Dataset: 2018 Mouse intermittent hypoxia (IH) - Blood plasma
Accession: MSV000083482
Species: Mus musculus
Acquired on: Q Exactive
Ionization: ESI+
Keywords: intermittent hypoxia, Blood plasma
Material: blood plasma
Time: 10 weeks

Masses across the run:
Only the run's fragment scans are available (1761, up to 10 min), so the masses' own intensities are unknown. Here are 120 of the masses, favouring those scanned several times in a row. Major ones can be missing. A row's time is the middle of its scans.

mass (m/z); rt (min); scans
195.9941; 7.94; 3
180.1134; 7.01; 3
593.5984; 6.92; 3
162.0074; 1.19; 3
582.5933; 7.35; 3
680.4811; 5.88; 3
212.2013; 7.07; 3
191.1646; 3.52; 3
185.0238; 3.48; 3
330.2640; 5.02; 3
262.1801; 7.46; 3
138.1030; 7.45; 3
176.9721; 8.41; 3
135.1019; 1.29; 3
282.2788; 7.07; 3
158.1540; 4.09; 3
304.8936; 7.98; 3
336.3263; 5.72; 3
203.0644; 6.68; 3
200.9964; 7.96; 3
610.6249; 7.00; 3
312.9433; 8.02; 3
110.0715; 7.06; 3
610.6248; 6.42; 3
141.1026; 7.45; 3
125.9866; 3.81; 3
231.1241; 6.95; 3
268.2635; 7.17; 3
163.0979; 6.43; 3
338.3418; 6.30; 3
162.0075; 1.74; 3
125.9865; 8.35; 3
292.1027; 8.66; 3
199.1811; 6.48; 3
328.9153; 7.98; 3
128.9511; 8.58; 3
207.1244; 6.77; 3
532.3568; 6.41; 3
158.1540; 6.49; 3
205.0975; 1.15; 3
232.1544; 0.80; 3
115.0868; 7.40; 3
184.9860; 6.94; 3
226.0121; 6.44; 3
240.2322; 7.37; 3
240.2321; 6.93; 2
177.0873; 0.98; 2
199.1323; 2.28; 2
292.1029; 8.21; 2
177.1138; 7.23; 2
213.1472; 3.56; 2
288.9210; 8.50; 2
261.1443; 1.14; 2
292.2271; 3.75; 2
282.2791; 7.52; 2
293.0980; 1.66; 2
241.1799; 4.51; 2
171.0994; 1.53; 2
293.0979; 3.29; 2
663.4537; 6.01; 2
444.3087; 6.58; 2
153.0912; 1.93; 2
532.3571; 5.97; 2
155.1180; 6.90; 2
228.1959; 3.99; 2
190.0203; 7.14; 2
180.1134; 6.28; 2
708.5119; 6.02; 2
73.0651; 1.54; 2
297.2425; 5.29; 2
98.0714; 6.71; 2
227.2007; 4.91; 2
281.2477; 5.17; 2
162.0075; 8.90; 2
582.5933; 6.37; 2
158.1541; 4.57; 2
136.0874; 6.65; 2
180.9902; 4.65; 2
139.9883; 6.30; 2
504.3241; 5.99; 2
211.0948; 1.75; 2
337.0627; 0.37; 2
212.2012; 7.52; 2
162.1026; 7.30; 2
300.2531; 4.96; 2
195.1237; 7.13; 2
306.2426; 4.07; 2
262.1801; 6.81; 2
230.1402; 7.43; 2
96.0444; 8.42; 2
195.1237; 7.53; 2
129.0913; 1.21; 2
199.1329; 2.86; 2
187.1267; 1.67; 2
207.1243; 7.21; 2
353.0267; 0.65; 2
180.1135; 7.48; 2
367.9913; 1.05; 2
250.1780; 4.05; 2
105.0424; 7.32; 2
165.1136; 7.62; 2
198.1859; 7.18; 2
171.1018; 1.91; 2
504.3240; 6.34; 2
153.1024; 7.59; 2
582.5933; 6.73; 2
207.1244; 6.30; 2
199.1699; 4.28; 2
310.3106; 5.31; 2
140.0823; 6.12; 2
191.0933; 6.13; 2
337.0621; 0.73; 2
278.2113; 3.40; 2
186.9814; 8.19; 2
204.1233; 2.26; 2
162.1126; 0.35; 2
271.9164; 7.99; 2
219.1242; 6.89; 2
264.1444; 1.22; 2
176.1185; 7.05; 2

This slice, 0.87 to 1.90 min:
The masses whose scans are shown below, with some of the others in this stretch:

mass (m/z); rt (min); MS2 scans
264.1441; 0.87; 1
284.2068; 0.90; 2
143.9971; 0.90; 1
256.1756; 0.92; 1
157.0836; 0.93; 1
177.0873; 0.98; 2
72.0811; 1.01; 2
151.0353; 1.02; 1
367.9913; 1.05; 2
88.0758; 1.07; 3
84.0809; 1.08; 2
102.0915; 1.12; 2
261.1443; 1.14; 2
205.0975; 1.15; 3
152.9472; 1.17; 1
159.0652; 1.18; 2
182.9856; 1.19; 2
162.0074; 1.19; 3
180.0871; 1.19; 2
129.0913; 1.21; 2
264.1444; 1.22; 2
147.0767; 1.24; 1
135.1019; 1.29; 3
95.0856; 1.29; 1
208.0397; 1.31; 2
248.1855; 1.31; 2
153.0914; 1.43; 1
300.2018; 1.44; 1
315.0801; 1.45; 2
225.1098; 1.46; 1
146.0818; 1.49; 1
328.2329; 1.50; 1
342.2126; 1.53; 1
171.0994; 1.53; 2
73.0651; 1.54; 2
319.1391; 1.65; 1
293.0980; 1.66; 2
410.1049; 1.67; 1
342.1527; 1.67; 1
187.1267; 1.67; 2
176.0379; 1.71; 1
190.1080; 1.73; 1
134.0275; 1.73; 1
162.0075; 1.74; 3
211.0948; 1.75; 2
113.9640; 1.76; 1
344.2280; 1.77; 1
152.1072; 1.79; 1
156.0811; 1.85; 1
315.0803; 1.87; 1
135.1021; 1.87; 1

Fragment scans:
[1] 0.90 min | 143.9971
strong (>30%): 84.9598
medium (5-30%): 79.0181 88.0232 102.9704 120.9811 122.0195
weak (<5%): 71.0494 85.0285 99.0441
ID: Reads as inorganic or metal-containing ion. This scan alone may not settle the call.

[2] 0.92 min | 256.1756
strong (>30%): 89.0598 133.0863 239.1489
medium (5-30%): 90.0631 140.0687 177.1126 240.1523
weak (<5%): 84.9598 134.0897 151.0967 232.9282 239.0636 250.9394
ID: [M+NH4]+ of C10H22O6, probably pentaethylene glycol, OCCOCCOCCOCCOCCO.
Peaks: 239.1489 = C10H23O6+ (NH3 lost); 177.1126 = C8H17O4+ from *CCOCCOCCOCCO; 151.0967 = C6H15O4+ from *OCCOCCOCCO; 133.0863 = C6H13O3+ from *CCOCCOCCO; 89.0598 = C4H9O2+ from *CCOCCO
Possible structures for C10H22O6 [M+NH4]+ (probability): pentaethylene glycol, OCCOCCOCCOCCOCCO: 0.89; something else: 0.11

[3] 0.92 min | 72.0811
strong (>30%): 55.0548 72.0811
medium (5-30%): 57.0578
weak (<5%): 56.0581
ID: Composition C4H10N+; not identified further.
Peaks: 72.0811 = precursor; 55.0548 = C4H7+ (NH3 lost)

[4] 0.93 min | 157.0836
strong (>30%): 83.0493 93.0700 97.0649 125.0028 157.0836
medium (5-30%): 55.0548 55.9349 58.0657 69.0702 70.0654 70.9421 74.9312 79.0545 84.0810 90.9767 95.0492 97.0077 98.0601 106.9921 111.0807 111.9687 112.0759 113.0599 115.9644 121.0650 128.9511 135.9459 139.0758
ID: Tentative composition C6H14NaO3+. Another ion of the same compound would help confirm this.

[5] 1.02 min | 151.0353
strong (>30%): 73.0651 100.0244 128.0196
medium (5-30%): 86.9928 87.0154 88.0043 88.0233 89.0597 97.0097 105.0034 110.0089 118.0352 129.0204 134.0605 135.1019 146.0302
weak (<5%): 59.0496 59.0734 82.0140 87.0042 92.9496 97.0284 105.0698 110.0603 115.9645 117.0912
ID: Probably not a sample metabolite as such: magnesium adduct ion, MgC5H7N2O2+. This scan alone may not settle the call.

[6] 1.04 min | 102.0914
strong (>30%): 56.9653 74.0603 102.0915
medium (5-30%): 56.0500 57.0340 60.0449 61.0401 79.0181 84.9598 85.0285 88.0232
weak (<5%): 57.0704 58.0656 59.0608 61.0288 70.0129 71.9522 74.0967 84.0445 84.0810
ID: Tentative composition C5H12NO+.

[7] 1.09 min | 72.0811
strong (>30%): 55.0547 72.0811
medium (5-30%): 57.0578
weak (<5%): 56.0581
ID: Tentative composition C4H10N+.
Peaks: 72.0811 = precursor; 55.0547 = C4H7+ (NH3 lost)

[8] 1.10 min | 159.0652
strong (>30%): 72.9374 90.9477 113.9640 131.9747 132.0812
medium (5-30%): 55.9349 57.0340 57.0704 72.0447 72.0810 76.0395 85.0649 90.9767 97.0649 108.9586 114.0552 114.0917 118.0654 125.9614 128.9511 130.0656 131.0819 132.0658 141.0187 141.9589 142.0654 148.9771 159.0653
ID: Tentative composition C7H11O4+. Possibly formed in the source. Much of the strong signal is not assigned to this ion.

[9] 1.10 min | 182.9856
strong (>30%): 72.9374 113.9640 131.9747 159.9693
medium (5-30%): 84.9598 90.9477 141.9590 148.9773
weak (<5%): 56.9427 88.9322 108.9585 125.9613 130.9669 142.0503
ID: Reads as inorganic or metal-containing ion.

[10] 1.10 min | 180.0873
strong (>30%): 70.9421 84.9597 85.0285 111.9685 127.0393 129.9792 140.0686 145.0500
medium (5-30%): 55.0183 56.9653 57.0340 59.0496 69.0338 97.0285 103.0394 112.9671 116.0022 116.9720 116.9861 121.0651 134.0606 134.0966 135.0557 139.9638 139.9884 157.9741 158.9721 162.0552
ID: Composition C6H14NO5+; not identified further.

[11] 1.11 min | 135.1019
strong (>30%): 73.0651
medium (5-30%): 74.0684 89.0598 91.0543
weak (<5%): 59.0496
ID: [M+H]+ of C6H14O3, probably 2-(2-Ethoxyethoxy)ethanol, CCOCCOCCO.
Peaks: 89.0598 = C4H9O2+ (C2H6O lost); 73.0651 = C4H9O+ from *CCOCC
Possible structures for C6H14O3 [M+H]+ (probability): 2-(2-Ethoxyethoxy)ethanol, CCOCCOCCO: 0.80; something else: 0.20

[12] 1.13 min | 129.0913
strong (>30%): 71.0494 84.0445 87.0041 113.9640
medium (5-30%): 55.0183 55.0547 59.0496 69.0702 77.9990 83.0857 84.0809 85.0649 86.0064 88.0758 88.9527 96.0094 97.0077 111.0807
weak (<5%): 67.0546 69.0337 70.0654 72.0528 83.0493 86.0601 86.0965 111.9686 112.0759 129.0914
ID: Precursor loses CH2O2 to 83.0857. Fragments with one fitting formula: 111.0807 C7H11O+, 88.0758 C4H10NO+, 85.0649 C5H9O+, 84.0809 C5H10N+, 84.0445 C4H6NO+, 83.0857 C6H11+, 71.0494 C4H7O+, 69.0702 C5H9+, 59.0496 C3H7O+, 55.0547 C4H7+, 55.0183 C3H3O+. Possible markers: 84.0809 (lysine or pipecolate immonium), 84.0445 (glutamate or glutamine fragment).

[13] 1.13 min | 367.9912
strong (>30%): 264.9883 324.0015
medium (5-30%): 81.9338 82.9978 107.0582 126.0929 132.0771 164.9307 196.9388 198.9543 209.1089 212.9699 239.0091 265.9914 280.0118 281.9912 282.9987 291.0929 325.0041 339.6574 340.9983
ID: Probably not a sample metabolite as such: iron adduct ion, FeC9H14NO11+. This scan alone may not settle the call.

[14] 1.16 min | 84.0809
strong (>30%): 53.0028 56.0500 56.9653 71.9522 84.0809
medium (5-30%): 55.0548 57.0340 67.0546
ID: Composition C5H10N+; not identified further.

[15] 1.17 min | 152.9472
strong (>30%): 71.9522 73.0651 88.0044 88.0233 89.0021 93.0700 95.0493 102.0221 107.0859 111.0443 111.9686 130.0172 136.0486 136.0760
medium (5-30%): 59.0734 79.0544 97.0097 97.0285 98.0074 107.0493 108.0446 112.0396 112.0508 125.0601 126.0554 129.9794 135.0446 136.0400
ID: No confident match or formula.

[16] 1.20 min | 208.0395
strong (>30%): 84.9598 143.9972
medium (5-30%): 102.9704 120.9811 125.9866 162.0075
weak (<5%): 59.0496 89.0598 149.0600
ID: Probably not a sample metabolite as such: calcium adduct ion, CaC7H10N3O2+.

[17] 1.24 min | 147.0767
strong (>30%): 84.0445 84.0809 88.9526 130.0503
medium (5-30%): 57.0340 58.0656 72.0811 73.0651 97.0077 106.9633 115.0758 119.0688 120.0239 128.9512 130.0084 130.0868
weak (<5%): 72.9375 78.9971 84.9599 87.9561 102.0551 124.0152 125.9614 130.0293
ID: [M+H]+ of C5H10N2O3, probably Glutamine, NC(=O)CCC(N)C(=O)O.
Peaks: 130.0503 = C5H8NO3+ (NH3 lost); 84.0445 = C4H6NO+ (CH5NO2 lost); 73.0651 = C4H9O+ (CH2N2O2 lost); 72.0811 = C4H10N+ (CHNO3 lost); 58.0656 = C3H8N+ (C2H3NO3 lost); 57.0340 = C3H5O+ (C2H6N2O2 lost)
Possible structures for C5H10N2O3 [M+H]+ (probability): Glutamine, NC(=O)CCC(N)C(=O)O: 0.80; something else: 0.20

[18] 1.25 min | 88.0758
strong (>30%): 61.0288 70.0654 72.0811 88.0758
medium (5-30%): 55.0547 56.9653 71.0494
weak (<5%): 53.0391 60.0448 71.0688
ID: Likely formula C4H9NO ([M+H]+, ion C4H10NO+).

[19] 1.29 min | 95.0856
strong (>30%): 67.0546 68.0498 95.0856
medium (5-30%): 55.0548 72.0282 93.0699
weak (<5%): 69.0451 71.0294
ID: Composition C7H11+; not identified further.

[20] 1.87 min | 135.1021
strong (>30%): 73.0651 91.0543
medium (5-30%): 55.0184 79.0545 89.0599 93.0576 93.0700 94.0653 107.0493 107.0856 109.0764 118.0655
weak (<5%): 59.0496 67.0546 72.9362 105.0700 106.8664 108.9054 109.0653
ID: Likely formula C6H14O3 ([M+H]+, ion C6H15O3+).

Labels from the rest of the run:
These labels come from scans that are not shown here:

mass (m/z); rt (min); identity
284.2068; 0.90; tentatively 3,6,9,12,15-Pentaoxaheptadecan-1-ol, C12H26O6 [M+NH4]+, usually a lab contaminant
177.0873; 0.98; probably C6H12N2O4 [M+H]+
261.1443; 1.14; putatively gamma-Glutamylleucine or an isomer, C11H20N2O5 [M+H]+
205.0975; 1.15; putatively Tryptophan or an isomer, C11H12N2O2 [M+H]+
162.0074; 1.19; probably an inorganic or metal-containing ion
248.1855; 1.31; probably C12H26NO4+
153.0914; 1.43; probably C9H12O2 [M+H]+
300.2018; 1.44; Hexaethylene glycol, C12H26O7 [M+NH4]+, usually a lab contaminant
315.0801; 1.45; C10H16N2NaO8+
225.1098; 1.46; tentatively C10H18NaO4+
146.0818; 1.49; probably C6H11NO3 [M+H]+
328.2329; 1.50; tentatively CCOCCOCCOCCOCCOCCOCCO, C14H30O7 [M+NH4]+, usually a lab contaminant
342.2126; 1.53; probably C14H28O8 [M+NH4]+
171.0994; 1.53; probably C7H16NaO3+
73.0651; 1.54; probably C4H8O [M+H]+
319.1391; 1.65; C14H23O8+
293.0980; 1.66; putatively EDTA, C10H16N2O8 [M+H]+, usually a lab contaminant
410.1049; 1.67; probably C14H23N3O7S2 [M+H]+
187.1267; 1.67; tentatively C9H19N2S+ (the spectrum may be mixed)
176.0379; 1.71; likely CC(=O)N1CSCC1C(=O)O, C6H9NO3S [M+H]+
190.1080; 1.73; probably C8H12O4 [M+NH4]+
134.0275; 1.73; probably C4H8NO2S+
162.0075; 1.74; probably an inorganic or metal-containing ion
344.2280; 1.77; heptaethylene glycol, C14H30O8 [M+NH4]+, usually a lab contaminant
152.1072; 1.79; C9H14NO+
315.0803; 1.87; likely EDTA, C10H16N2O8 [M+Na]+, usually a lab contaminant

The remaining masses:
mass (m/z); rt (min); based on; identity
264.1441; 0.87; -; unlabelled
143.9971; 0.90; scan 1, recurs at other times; probably an inorganic or metal-containing ion (perhaps background, or a peak's tail)
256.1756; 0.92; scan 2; likely pentaethylene glycol, C10H22O6 [M+NH4]+, usually a lab contaminant
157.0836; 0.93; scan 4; tentatively C6H14NaO3+
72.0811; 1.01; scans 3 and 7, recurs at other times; C4H10N+ (perhaps background, or a peak's tail)
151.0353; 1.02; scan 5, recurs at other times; probably a magnesium adduct ion (perhaps background, or a peak's tail)
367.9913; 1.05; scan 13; probably an iron adduct ion
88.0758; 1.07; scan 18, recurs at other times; probably C4H9NO [M+H]+ (perhaps background, or a peak's tail)
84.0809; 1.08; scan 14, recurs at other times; probably C5H10N+ (perhaps background, or a peak's tail)
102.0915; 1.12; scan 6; tentatively C5H12NO+
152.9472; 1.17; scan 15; unlabelled
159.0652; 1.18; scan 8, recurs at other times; tentatively C7H11O4+ (the spectrum may be mixed) (perhaps background, or a peak's tail)
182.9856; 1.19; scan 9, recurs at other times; probably an inorganic or metal-containing ion (perhaps background, or a peak's tail)
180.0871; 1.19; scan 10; probably C6H14NO5+
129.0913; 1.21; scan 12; unlabelled
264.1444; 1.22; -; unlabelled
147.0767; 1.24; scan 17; likely Glutamine, C5H10N2O3 [M+H]+
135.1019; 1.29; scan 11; likely 2-(2-Ethoxyethoxy)ethanol, C6H14O3 [M+H]+, usually a lab contaminant
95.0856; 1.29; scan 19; probably C7H11+
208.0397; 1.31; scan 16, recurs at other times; probably a calcium adduct ion (perhaps background, or a peak's tail)
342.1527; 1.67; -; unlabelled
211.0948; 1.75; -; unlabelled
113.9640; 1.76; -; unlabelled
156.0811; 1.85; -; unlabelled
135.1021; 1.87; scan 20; probably C6H14O3 [M+H]+